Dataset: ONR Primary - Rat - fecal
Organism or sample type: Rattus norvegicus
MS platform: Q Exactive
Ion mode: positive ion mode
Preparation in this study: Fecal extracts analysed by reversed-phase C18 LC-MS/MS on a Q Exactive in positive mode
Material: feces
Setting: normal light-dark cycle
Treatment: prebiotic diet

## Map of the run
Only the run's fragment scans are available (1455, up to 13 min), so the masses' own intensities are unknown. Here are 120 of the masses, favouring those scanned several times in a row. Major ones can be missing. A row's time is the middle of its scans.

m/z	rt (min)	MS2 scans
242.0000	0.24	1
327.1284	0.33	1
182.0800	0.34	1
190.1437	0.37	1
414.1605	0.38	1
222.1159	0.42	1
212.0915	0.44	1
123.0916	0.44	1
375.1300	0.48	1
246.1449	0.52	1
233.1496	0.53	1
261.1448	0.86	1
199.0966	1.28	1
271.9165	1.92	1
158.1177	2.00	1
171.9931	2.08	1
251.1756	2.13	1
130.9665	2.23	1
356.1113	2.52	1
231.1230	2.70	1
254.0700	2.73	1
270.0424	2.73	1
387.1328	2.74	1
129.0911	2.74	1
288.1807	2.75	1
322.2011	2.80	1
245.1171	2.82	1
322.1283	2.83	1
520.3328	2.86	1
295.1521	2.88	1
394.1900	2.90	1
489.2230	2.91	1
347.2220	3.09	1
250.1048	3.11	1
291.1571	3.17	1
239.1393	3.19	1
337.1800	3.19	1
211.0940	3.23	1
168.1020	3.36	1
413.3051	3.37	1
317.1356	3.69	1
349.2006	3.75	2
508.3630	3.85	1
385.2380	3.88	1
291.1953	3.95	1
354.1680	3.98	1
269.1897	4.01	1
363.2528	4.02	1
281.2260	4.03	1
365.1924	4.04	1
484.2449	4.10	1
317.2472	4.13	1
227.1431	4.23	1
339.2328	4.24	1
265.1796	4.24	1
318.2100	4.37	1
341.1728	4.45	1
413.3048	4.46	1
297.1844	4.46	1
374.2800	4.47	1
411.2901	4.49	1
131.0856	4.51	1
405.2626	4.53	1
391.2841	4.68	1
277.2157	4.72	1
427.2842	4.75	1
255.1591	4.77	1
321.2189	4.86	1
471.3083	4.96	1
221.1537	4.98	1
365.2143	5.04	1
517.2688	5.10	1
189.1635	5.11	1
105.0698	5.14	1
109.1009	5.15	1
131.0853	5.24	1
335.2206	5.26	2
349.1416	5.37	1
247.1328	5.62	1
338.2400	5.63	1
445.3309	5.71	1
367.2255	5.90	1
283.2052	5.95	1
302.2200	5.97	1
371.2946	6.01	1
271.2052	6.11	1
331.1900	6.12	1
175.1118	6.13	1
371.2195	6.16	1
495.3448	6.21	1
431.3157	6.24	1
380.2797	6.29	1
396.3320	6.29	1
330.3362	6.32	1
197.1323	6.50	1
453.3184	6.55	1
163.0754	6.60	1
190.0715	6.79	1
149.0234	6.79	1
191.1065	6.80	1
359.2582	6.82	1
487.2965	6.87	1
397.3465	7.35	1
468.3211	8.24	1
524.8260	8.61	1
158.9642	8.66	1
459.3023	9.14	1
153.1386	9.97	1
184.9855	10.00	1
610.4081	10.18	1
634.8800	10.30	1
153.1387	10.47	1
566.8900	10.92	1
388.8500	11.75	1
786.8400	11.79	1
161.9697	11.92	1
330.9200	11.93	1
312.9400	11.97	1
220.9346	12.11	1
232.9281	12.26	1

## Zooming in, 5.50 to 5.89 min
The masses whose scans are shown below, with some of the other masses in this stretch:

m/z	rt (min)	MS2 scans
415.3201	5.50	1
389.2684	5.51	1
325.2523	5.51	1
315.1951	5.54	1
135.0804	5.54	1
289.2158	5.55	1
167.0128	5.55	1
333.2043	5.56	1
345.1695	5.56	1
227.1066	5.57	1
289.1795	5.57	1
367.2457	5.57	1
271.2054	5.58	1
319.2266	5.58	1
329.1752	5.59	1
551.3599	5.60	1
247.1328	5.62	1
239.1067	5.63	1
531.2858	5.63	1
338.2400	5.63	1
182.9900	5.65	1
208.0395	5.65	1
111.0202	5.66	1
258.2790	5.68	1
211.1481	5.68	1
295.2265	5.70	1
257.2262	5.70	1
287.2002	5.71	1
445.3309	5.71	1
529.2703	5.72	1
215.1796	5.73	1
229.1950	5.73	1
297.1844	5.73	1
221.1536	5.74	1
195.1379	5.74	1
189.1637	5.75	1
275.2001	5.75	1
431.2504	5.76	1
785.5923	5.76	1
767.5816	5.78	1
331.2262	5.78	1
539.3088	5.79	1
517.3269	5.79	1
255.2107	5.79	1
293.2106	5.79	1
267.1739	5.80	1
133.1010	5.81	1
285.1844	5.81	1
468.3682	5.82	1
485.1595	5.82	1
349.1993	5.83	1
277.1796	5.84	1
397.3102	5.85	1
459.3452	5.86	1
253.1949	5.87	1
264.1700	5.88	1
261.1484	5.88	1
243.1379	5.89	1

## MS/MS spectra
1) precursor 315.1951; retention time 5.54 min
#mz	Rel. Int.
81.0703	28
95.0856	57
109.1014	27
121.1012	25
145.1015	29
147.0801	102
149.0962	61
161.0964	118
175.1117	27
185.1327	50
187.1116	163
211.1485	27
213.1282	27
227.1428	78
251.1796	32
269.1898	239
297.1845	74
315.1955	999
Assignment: The ion is C20H27O3+. Likely class: Prenol lipids.
Annotated peaks: 81.0703 C6H9+; 95.0856 C7H11+; 109.1014 C8H13+; 121.1012 C9H13+ (loss of C11H14O3); 145.1015 C11H13+ (loss of C9H14O3); 147.0801 C10H11O+ (loss of C10H16O2); 149.0962 C10H13O+ (loss of C10H14O2); 161.0964 C11H13O+ (loss of C9H14O2); 175.1117 C12H15O+ (loss of C8H12O2); 185.1327 C14H17+ (loss of C6H10O3); 187.1116 C13H15O+ (loss of C7H12O2); 211.1485 C16H19+ (loss of C4H8O3); 213.1282 C15H17O+ (loss of C5H10O2); 227.1428 C16H19O+ (loss of C4H8O2); 251.1796 C19H23+ (loss of CH2O2 + H2O); 269.1898 C19H25O+ (loss of CH2O2); 297.1845 C20H25O2+ (loss of H2O); 315.1955 C20H27O3+ (precursor)

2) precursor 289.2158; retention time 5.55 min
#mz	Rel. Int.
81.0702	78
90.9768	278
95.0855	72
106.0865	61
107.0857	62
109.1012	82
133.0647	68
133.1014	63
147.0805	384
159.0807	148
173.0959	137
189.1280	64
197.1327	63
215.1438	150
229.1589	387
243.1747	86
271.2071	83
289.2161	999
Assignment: The ion is C19H29O2+.
Annotated peaks: 81.0702 C6H9+; 95.0855 C7H11+ (loss of C12H18O2); 107.0857 C8H11+ (loss of C11H18O2); 109.1012 C8H13+ (loss of C11H16O2); 133.0647 C9H9O+ (loss of C10H20O); 133.1014 C10H13+ (loss of C9H16O2); 147.0805 C10H11O+ (loss of C9H18O); 159.0807 C11H11O+ (loss of C8H18O); 173.0959 C12H13O+ (loss of C7H16O); 189.1280 C13H17O+ (loss of C6H12O); 215.1438 C15H19O+ (loss of C4H10O); 229.1589 C16H21O+ (loss of C3H8O); 243.1747 C17H23O+ (loss of C2H6O); 271.2071 C19H27O+ (loss of H2O); 289.2161 C19H29O2+ (precursor)

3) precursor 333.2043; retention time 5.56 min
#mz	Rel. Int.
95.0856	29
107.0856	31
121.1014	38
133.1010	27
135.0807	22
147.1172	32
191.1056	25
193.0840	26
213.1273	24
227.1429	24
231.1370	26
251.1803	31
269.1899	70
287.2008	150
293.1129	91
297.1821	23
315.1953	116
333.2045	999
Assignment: Tentative composition C20H29O4+. A better scan would help confirm this.
Annotated peaks: 95.0856 C7H11+; 107.0856 C8H11+; 121.1014 C9H13+; 133.1010 C10H13+; 135.0807 C9H11O+ (loss of C11H18O3); 147.1172 C11H15+ (loss of C9H14O4); 213.1273 C15H17O+ (loss of C5H12O3); 227.1429 C16H19O+ (loss of C4H10O3); 251.1803 C19H23+; 269.1899 C19H25O+ (loss of CH2O2 + H2O); 287.2008 C19H27O2+ (loss of CH2O2); 315.1953 C20H27O3+ (loss of H2O); 333.2045 C20H29O4+ (precursor)

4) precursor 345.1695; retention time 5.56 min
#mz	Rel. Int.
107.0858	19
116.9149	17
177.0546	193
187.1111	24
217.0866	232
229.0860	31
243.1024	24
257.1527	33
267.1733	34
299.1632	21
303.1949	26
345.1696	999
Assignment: Likely formula C20H24O5 ([M+H]+, ion C20H25O5+). Likely class: Prenol lipids.
Annotated peaks: 107.0858 C8H11+; 177.0546 C10H9O3+ (loss of C10H16O2); 187.1111 C13H15O+ (loss of C7H10O4); 217.0866 C13H13O3+ (loss of C7H12O2); 229.0860 C14H13O3+ (loss of C6H12O2); 243.1024 C15H15O3+ (loss of C5H10O2); 345.1696 C20H25O5+ (precursor)

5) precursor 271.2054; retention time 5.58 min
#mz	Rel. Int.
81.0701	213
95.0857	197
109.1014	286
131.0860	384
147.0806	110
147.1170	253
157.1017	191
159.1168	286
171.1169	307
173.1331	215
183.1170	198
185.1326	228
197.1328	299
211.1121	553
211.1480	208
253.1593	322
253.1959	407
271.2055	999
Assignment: The ion is C19H27O+.
Annotated peaks: 81.0701 C6H9+ (loss of C13H18O); 95.0857 C7H11+ (loss of C12H16O); 109.1014 C8H13+ (loss of C11H14O); 131.0860 C10H11+ (loss of C9H16O); 147.0806 C10H11O+ (loss of C9H16); 147.1170 C11H15+ (loss of C8H12O); 157.1017 C12H13+ (loss of C7H14O); 159.1168 C12H15+ (loss of C7H12O); 171.1169 C13H15+ (loss of C6H12O); 173.1331 C13H17+ (loss of C6H10O); 183.1170 C14H15+ (loss of C5H12O); 185.1326 C14H17+ (loss of C5H10O); 197.1328 C15H17+ (loss of C4H10O); 211.1480 C16H19+ (loss of C3H8O); 253.1959 C19H25+ (loss of H2O); 271.2055 C19H27O+ (precursor)

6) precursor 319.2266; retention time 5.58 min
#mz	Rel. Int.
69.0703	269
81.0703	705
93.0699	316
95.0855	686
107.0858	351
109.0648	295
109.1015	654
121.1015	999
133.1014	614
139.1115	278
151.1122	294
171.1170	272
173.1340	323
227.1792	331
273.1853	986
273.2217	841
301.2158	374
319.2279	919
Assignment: The ion is C20H31O3+.
Annotated peaks: 69.0703 C5H9+; 81.0703 C6H9+; 93.0699 C7H9+; 95.0855 C7H11+; 107.0858 C8H11+; 109.0648 C7H9O+; 109.1015 C8H13+; 121.1015 C9H13+ (loss of C11H18O3); 133.1014 C10H13+ (loss of C10H18O3); 139.1115 C9H15O+ (loss of C11H16O2); 151.1122 C10H15O+ (loss of C10H16O2); 171.1170 C13H15+ (loss of C7H16O3); 227.1792 C17H23+ (loss of C3H8O3); 273.1853 C18H25O2+ (loss of C2H6O); 273.2217 C19H29O+ (loss of CH2O2); 301.2158 C20H29O2+ (loss of H2O); 319.2279 C20H31O3+ (precursor)

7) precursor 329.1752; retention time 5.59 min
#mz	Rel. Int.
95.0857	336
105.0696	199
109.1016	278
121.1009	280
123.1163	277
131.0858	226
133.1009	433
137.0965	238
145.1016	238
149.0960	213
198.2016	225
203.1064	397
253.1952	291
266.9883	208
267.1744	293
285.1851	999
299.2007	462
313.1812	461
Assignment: The ion is C20H25O4+. May be an in-source fragment.
Annotated peaks: 95.0857 C7H11+; 105.0696 C8H9+; 109.1016 C8H13+; 121.1009 C9H13+; 123.1163 C9H15+; 131.0858 C10H11+ (loss of C10H14O4); 133.1009 C10H13+ (loss of C10H12O4); 137.0965 C9H13O+ (loss of C11H12O3); 145.1016 C11H13+ (loss of C9H12O4); 149.0960 C10H13O+ (loss of C10H12O3); 203.1064 C13H15O2+ (loss of C7H10O2); 267.1744 C19H23O+ (loss of CH2O3); 285.1851 C19H25O2+ (loss of CO2)

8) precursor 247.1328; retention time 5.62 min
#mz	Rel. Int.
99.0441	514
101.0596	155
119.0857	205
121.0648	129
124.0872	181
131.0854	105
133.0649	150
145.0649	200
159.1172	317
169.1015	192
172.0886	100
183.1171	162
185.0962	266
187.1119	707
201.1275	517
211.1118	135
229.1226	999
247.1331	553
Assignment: The ion is C15H19O3+.
Annotated peaks: 99.0441 C5H7O2+ (loss of C10H12O); 101.0596 C5H9O2+ (loss of C10H10O); 119.0857 C9H11+ (loss of C6H8O3); 121.0648 C8H9O+ (loss of C7H10O2); 131.0854 C10H11+ (loss of C5H8O3); 133.0649 C9H9O+ (loss of C6H10O2); 145.0649 C10H9O+ (loss of C5H10O2); 159.1172 C12H15+ (loss of C3H4O3); 169.1015 C13H13+ (loss of C2H6O3); 172.0886 C12H12O+•; 183.1171 C14H15+ (loss of CH2O2 + H2O); 185.0962 C13H13O+ (loss of C2H6O2); 187.1119 C13H15O+ (loss of C2H4O2); 201.1275 C14H17O+ (loss of CH2O2); 211.1118 C15H15O+ (loss of 2 H2O); 229.1226 C15H17O2+ (loss of H2O); 247.1331 C15H19O3+ (precursor)

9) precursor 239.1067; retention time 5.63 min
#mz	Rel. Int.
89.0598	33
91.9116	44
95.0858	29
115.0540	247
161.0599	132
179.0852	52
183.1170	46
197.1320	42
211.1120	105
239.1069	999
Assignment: The ion is C16H15O2+.
Annotated peaks: 115.0540 C9H7+ (loss of C7H8O2); 161.0599 C10H9O2+ (loss of C6H6); 179.0852 C14H11+ (loss of C2H4O2); 183.1170 C14H15+ (loss of C2O2); 211.1120 C15H15O+ (loss of CO); 239.1069 C16H15O2+ (precursor)

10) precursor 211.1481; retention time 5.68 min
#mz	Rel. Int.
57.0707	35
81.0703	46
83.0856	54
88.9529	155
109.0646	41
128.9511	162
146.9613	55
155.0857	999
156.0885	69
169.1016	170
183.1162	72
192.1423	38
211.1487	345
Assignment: The ion is C16H19+.
Annotated peaks: 81.0703 C6H9+ (loss of C10H10); 83.0856 C6H11+ (loss of C10H8); 155.0857 C12H11+ (loss of C4H8); 169.1016 C13H13+ (loss of C3H6); 183.1162 C14H15+ (loss of C2H4); 211.1487 C16H19+ (precursor)

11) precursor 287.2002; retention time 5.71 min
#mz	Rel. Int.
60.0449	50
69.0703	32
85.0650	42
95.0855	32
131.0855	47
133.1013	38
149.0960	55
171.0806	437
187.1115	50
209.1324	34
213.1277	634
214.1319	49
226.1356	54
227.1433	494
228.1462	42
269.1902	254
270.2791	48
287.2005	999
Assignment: The ion is C19H27O2+.
Annotated peaks: 69.0703 C5H9+; 85.0650 C5H9O+; 95.0855 C7H11+ (loss of C12H16O2); 131.0855 C10H11+ (loss of C9H16O2); 133.1013 C10H13+ (loss of C9H14O2); 149.0960 C10H13O+ (loss of C9H14O); 171.0806 C12H11O+ (loss of C7H16O); 187.1115 C13H15O+ (loss of C6H12O); 209.1324 C16H17+; 213.1277 C15H17O+ (loss of C4H10O); 227.1433 C16H19O+ (loss of C3H8O); 269.1902 C19H25O+ (loss of H2O); 287.2005 C19H27O2+ (precursor)

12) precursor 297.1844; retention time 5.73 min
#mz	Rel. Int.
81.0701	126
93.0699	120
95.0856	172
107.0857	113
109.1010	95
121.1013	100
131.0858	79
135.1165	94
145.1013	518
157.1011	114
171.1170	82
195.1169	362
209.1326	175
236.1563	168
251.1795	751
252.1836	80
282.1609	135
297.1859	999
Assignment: The ion is C20H25O2+. Likely class: Prenol lipids.
Annotated peaks: 81.0701 C6H9+; 93.0699 C7H9+; 95.0856 C7H11+; 107.0857 C8H11+ (loss of C12H14O2); 109.1010 C8H13+ (loss of C12H12O2); 121.1013 C9H13+ (loss of C11H12O2); 131.0858 C10H11+ (loss of C10H14O2); 135.1165 C10H15+ (loss of C10H10O2); 145.1013 C11H13+ (loss of C9H12O2); 157.1011 C12H13+ (loss of C8H12O2); 171.1170 C13H15+ (loss of C7H10O2); 195.1169 C15H15+ (loss of C5H10O2); 209.1326 C16H17+ (loss of C4H8O2); 236.1563 C18H20+•; 251.1795 C19H23+ (loss of CH2O2); 282.1609 C19H22O2+•; 297.1859 C20H25O2+ (precursor)

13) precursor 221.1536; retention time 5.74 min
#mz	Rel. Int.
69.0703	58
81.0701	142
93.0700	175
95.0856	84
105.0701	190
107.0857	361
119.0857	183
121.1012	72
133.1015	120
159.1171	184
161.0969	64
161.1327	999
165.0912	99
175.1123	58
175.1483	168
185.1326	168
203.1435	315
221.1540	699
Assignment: Likely formula C14H20O2 ([M+H]+, ion C14H21O2+).
Annotated peaks: 69.0703 C5H9+ (loss of C9H12O2); 81.0701 C6H9+ (loss of C8H12O2); 93.0700 C7H9+ (loss of C7H12O2); 95.0856 C7H11+ (loss of C7H10O2); 105.0701 C8H9+ (loss of C6H12O2); 107.0857 C8H11+ (loss of C6H10O2); 119.0857 C9H11+ (loss of C5H10O2); 121.1012 C9H13+ (loss of C5H8O2); 133.1015 C10H13+ (loss of C4H8O2); 159.1171 C12H15+ (loss of C2H6O2); 161.0969 C11H13O+ (loss of C3H8O); 161.1327 C12H17+ (loss of C2H4O2); 165.0912 C10H13O2+ (loss of C4H8); 175.1123 C12H15O+ (loss of C2H6O); 175.1483 C13H19+ (loss of CH2O2); 185.1326 C14H17+ (loss of 2 H2O); 203.1435 C14H19O+ (loss of H2O); 221.1540 C14H21O2+ (precursor)

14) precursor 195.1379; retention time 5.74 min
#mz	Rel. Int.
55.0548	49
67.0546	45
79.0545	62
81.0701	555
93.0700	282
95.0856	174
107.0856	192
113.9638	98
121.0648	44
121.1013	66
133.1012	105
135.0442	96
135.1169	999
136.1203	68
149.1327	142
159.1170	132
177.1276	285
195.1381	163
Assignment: Likely formula C12H18O2 ([M+H]+, ion C12H19O2+). Likely class: Lactones.
Annotated peaks: 55.0548 C4H7+ (loss of C8H12O2); 67.0546 C5H7+ (loss of C7H12O2); 79.0545 C6H7+ (loss of C6H12O2); 81.0701 C6H9+ (loss of C6H10O2); 93.0700 C7H9+ (loss of C5H10O2); 95.0856 C7H11+ (loss of C5H8O2); 107.0856 C8H11+ (loss of C4H8O2); 121.0648 C8H9O+ (loss of C4H10O); 121.1013 C9H13+ (loss of C3H6O2); 133.1012 C10H13+ (loss of C2H6O2); 135.1169 C10H15+ (loss of C2H4O2); 149.1327 C11H17+ (loss of CH2O2); 159.1170 C12H15+ (loss of 2 H2O); 177.1276 C12H17O+ (loss of H2O); 195.1381 C12H19O2+ (precursor)

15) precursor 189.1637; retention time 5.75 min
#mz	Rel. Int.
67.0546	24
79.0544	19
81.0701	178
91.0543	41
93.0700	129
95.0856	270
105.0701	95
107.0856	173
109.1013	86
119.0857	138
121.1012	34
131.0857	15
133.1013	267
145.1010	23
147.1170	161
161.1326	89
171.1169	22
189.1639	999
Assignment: The ion is C14H21+.
Annotated peaks: 67.0546 C5H7+ (loss of C9H14); 79.0544 C6H7+ (loss of C8H14); 81.0701 C6H9+ (loss of C8H12); 91.0543 C7H7+ (loss of C7H14); 93.0700 C7H9+ (loss of C7H12); 95.0856 C7H11+ (loss of C7H10); 105.0701 C8H9+ (loss of C6H12); 107.0856 C8H11+ (loss of C6H10); 109.1013 C8H13+ (loss of C6H8); 119.0857 C9H11+ (loss of C5H10); 121.1012 C9H13+ (loss of C5H8); 131.0857 C10H11+ (loss of C4H10); 133.1013 C10H13+ (loss of C4H8); 145.1010 C11H13+ (loss of C3H8); 147.1170 C11H15+ (loss of C3H6); 161.1326 C12H17+ (loss of C2H4); 189.1639 C14H21+ (precursor)

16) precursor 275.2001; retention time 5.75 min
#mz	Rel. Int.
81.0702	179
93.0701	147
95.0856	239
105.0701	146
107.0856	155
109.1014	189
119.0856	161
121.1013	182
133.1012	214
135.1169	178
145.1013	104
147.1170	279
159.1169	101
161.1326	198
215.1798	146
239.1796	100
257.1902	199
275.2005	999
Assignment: The ion is C18H27O2+.
Annotated peaks: 81.0702 C6H9+ (loss of C12H18O2); 93.0701 C7H9+ (loss of C11H18O2); 95.0856 C7H11+ (loss of C11H16O2); 105.0701 C8H9+ (loss of C10H18O2); 107.0856 C8H11+ (loss of C10H16O2); 109.1014 C8H13+ (loss of C10H14O2); 119.0856 C9H11+ (loss of C9H16O2); 121.1013 C9H13+ (loss of C9H14O2); 133.1012 C10H13+ (loss of C8H14O2); 135.1169 C10H15+ (loss of C8H12O2); 145.1013 C11H13+ (loss of C7H14O2); 147.1170 C11H15+ (loss of C7H12O2); 159.1169 C12H15+ (loss of C6H12O2); 161.1326 C12H17+ (loss of C6H10O2); 215.1798 C16H23+ (loss of C2H4O2); 239.1796 C18H23+ (loss of 2 H2O); 257.1902 C18H25O+ (loss of H2O); 275.2005 C18H27O2+ (precursor)

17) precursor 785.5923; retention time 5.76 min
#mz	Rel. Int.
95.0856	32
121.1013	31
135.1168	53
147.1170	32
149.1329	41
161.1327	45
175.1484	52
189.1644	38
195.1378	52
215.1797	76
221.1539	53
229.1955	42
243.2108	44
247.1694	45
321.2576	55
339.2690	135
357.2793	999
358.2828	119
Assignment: The ion is C48H81O8+. Likely class: Steroids and steroid derivatives.
Annotated peaks: 135.1168 C10H15+; 149.1329 C11H17+; 161.1327 C12H17+; 175.1484 C13H19+; 195.1378 C12H19O2+; 215.1797 C16H23+; 221.1539 C14H21O2+; 229.1955 C17H25+; 243.2108 C18H27+; 247.1694 C16H23O2+; 321.2576 C24H33+; 339.2690 C24H35O+; 357.2793 C24H37O2+

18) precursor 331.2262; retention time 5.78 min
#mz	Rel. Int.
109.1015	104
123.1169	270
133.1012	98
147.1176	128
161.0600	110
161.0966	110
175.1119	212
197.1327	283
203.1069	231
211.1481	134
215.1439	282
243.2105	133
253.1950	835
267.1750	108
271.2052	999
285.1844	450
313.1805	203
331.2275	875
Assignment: Likely formula C21H30O3 ([M+H]+, ion C21H31O3+). Likely class: Prenol lipids.
Annotated peaks: 109.1015 C8H13+; 123.1169 C9H15+; 133.1012 C10H13+ (loss of C11H18O3); 147.1176 C11H15+ (loss of C10H16O3); 161.0600 C10H9O2+ (loss of C11H22O); 161.0966 C11H13O+ (loss of C10H18O2); 175.1119 C12H15O+ (loss of C9H16O2); 197.1327 C15H17+ (loss of C6H14O3); 203.1069 C13H15O2+ (loss of C8H16O); 211.1481 C16H19+ (loss of C5H12O3); 215.1439 C15H19O+ (loss of C6H12O2); 243.2105 C18H27+ (loss of C3H4O3); 253.1950 C19H25+ (loss of C2H6O3); 267.1750 C19H23O+; 271.2052 C19H27O+ (loss of C2H4O2); 285.1844 C19H25O2+ (loss of C2H6O); 331.2275 C21H31O3+ (precursor)
Possible structures for C21H30O3 [M+H]+ (probability): COC(=O)C1(C)CCCC2(C)C3CC4C(=O)CC3(C=C4C)CCC12, p=0.08; 15-Oxo-kaur-16-en-19-oic acid methyl ester, C=C1C(=O)C23CCC4C(C)(C(=O)OC)CCCC4(C)C2CCC1C3, p=0.04; not listed, p=0.88

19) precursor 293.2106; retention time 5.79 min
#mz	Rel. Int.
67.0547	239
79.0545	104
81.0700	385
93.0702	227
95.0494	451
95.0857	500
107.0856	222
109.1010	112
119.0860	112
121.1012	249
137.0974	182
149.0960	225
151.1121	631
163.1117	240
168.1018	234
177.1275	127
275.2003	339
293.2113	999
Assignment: The ion is C18H29O3+.
Annotated peaks: 67.0547 C5H7+; 79.0545 C6H7+; 81.0700 C6H9+; 93.0702 C7H9+; 95.0494 C6H7O+ (loss of C12H22O2); 95.0857 C7H11+ (loss of C11H18O3); 107.0856 C8H11+ (loss of C10H18O3); 109.1010 C8H13+ (loss of C10H16O3); 119.0860 C9H11+ (loss of C9H18O3); 121.1012 C9H13+ (loss of C9H16O3); 149.0960 C10H13O+ (loss of C8H16O2); 151.1121 C10H15O+ (loss of C8H14O2); 163.1117 C11H15O+ (loss of C7H14O2); 177.1275 C12H17O+ (loss of C6H12O2); 275.2003 C18H27O2+ (loss of H2O); 293.2113 C18H29O3+ (precursor)

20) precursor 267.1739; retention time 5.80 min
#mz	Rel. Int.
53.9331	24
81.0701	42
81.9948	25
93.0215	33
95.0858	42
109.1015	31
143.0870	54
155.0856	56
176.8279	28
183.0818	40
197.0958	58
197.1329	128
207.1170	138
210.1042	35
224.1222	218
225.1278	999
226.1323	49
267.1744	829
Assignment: The ion is C19H23O+.
Annotated peaks: 81.0701 C6H9+ (loss of C13H14O); 95.0858 C7H11+ (loss of C12H12O); 155.0856 C12H11+ (loss of C7H12O); 197.0958 C14H13O+ (loss of C5H10); 197.1329 C15H17+ (loss of C4H6O); 207.1170 C16H15+ (loss of C3H8O); 225.1278 C16H17O+ (loss of C3H6); 267.1744 C19H23O+ (precursor)

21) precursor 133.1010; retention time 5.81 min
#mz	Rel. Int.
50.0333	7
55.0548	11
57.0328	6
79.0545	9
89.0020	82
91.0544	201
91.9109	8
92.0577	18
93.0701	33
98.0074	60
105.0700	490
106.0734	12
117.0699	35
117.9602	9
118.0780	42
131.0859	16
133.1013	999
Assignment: The ion is C10H13+.
Annotated peaks: 91.0544 C7H7+ (loss of C3H6); 93.0701 C7H9+ (loss of C3H4); 105.0700 C8H9+ (loss of C2H4); 117.0699 C9H9+ (loss of CH4); 133.1013 C10H13+ (precursor)

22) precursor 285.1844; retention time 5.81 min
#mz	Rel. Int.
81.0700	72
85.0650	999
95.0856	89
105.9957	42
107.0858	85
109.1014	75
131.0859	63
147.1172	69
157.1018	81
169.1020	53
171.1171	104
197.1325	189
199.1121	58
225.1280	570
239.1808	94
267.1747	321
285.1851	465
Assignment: The ion is C19H25O2+.
Annotated peaks: 81.0700 C6H9+; 85.0650 C5H9O+; 95.0856 C7H11+ (loss of C12H14O2); 107.0858 C8H11+ (loss of C11H14O2); 109.1014 C8H13+ (loss of C11H12O2); 131.0859 C10H11+ (loss of C9H14O2); 147.1172 C11H15+ (loss of C8H10O2); 157.1018 C12H13+ (loss of C7H12O2); 169.1020 C13H13+ (loss of C6H12O2); 171.1171 C13H15+ (loss of C6H10O2); 197.1325 C15H17+ (loss of C4H8O2); 199.1121 C14H15O+ (loss of C5H10O); 225.1280 C16H17O+ (loss of C3H8O); 239.1808 C18H23+ (loss of CH2O2); 267.1747 C19H23O+ (loss of H2O); 285.1851 C19H25O2+ (precursor)

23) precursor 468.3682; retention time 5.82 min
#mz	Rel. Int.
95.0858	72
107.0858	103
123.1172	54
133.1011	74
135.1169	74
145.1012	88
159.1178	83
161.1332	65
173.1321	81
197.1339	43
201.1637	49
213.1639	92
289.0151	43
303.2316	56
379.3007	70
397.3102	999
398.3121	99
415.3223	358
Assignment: C27H46O5, [M+NH4]+: trihydroxycholestanoic acid or an isomer (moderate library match). CC(CCCC(C)C1CCC2C3C(O)CC4CC(O)CCC4(C)C3CC(O)C12C)C(=O)O. Belongs to Lipids and lipid-like molecules > Steroids and steroid derivatives.
Annotated peaks: 95.0858 C7H11+; 107.0858 C8H11+; 123.1172 C9H15+; 133.1011 C10H13+; 135.1169 C10H15+; 145.1012 C11H13+; 159.1178 C12H15+; 161.1332 C12H17+; 173.1321 C13H17+; 201.1637 C15H21+; 213.1639 C16H21+; 379.3007 C27H39O+; 397.3102 C27H41O2+; 415.3223 C27H43O3+ (loss of 2 H2O + NH3)

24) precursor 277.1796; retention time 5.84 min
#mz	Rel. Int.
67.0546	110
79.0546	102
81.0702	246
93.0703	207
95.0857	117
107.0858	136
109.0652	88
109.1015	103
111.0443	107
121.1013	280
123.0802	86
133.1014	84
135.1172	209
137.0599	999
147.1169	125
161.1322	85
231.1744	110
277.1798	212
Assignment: The ion is C17H25O3+.
Annotated peaks: 67.0546 C5H7+; 79.0546 C6H7+ (loss of C11H18O3); 81.0702 C6H9+ (loss of C11H16O3); 93.0703 C7H9+ (loss of C10H16O3); 95.0857 C7H11+ (loss of C10H14O3); 107.0858 C8H11+ (loss of C9H14O3); 109.0652 C7H9O+ (loss of C10H16O2); 109.1015 C8H13+ (loss of C9H12O3); 111.0443 C6H7O2+ (loss of C11H18O); 121.1013 C9H13+ (loss of C8H12O3); 123.0802 C8H11O+ (loss of C9H14O2); 133.1014 C10H13+ (loss of C7H12O3); 135.1172 C10H15+ (loss of C7H10O3); 137.0599 C8H9O2+ (loss of C9H16O); 147.1169 C11H15+ (loss of C6H10O3); 161.1322 C12H17+ (loss of C5H8O3); 231.1744 C16H23O+ (loss of CH2O2); 277.1798 C17H25O3+ (precursor)

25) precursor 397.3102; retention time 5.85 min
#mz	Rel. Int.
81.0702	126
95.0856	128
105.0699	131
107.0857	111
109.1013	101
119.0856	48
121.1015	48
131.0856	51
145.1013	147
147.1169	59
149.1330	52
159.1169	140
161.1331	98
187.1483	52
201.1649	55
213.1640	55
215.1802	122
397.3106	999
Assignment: The ion is C27H41O2+. Likely class: Steroids and steroid derivatives.
Annotated peaks: 81.0702 C6H9+; 95.0856 C7H11+; 105.0699 C8H9+; 107.0857 C8H11+; 109.1013 C8H13+; 119.0856 C9H11+; 121.1015 C9H13+; 131.0856 C10H11+; 145.1013 C11H13+; 147.1169 C11H15+; 149.1330 C11H17+; 159.1169 C12H15+; 161.1331 C12H17+; 187.1483 C14H19+; 201.1649 C15H21+ (loss of C12H20O2); 213.1640 C16H21+ (loss of C11H20O2); 215.1802 C16H23+ (loss of C11H18O2); 397.3106 C27H41O2+ (precursor)

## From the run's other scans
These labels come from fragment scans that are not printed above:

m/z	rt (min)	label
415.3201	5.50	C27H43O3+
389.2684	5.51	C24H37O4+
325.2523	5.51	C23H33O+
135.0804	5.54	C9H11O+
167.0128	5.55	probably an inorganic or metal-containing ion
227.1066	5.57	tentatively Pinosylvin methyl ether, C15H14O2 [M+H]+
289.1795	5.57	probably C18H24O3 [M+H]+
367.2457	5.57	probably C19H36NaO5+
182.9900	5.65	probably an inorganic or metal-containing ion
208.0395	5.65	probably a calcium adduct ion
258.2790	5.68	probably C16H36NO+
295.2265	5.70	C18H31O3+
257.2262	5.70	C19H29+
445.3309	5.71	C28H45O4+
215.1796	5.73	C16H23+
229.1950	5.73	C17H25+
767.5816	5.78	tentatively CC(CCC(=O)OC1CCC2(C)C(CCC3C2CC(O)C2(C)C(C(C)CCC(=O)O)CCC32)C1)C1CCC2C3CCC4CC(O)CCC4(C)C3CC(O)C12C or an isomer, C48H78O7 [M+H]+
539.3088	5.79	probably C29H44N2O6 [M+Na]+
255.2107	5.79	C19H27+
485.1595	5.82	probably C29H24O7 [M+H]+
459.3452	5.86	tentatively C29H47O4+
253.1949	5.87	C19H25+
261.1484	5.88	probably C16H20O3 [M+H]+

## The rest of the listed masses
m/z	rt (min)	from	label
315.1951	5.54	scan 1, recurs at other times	C20H27O3+ (perhaps background, or a peak's tail)
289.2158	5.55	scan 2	C19H29O2+
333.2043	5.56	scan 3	tentatively C20H29O4+
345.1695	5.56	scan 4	probably C20H24O5 [M+H]+
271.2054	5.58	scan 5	C19H27O+
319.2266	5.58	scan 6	C20H31O3+
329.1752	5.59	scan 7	C20H25O4+
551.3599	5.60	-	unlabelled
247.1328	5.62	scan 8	C15H19O3+
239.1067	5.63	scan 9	C16H15O2+
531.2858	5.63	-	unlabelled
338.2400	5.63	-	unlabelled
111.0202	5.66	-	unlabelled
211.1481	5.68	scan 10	C16H19+
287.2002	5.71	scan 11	C19H27O2+
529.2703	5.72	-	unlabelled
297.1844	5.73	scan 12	C20H25O2+
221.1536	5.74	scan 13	probably C14H20O2 [M+H]+
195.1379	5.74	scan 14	probably C12H18O2 [M+H]+
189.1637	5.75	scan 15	C14H21+
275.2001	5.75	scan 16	C18H27O2+
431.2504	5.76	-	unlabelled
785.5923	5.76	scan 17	C48H81O8+
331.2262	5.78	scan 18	probably C21H30O3 [M+H]+
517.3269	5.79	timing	probably [M+H]+ of the molecule that gives 539.3088 (C29H44N2O6)
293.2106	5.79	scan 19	C18H29O3+
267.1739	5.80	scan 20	C19H23O+
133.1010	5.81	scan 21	C10H13+
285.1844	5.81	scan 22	C19H25O2+
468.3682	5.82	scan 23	tentatively trihydroxycholestanoic acid or an isomer, C27H46O5 [M+NH4]+
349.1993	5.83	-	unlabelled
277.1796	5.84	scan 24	C17H25O3+
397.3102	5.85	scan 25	C27H41O2+
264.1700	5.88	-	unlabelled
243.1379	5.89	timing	probably [M+H-H2O]+ of the molecule that gives 261.1484 (C16H20O3)

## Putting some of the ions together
- At 5.79 min, 2 masses probably come from one molecule, C29H44N2O6: 539.3088 [M+Na]+ and 517.3269 [M+H]+.
- At 5.88 min, 2 masses probably come from one molecule, C16H20O3: 261.1484 [M+H]+ and 243.1379 [M+H-H2O]+.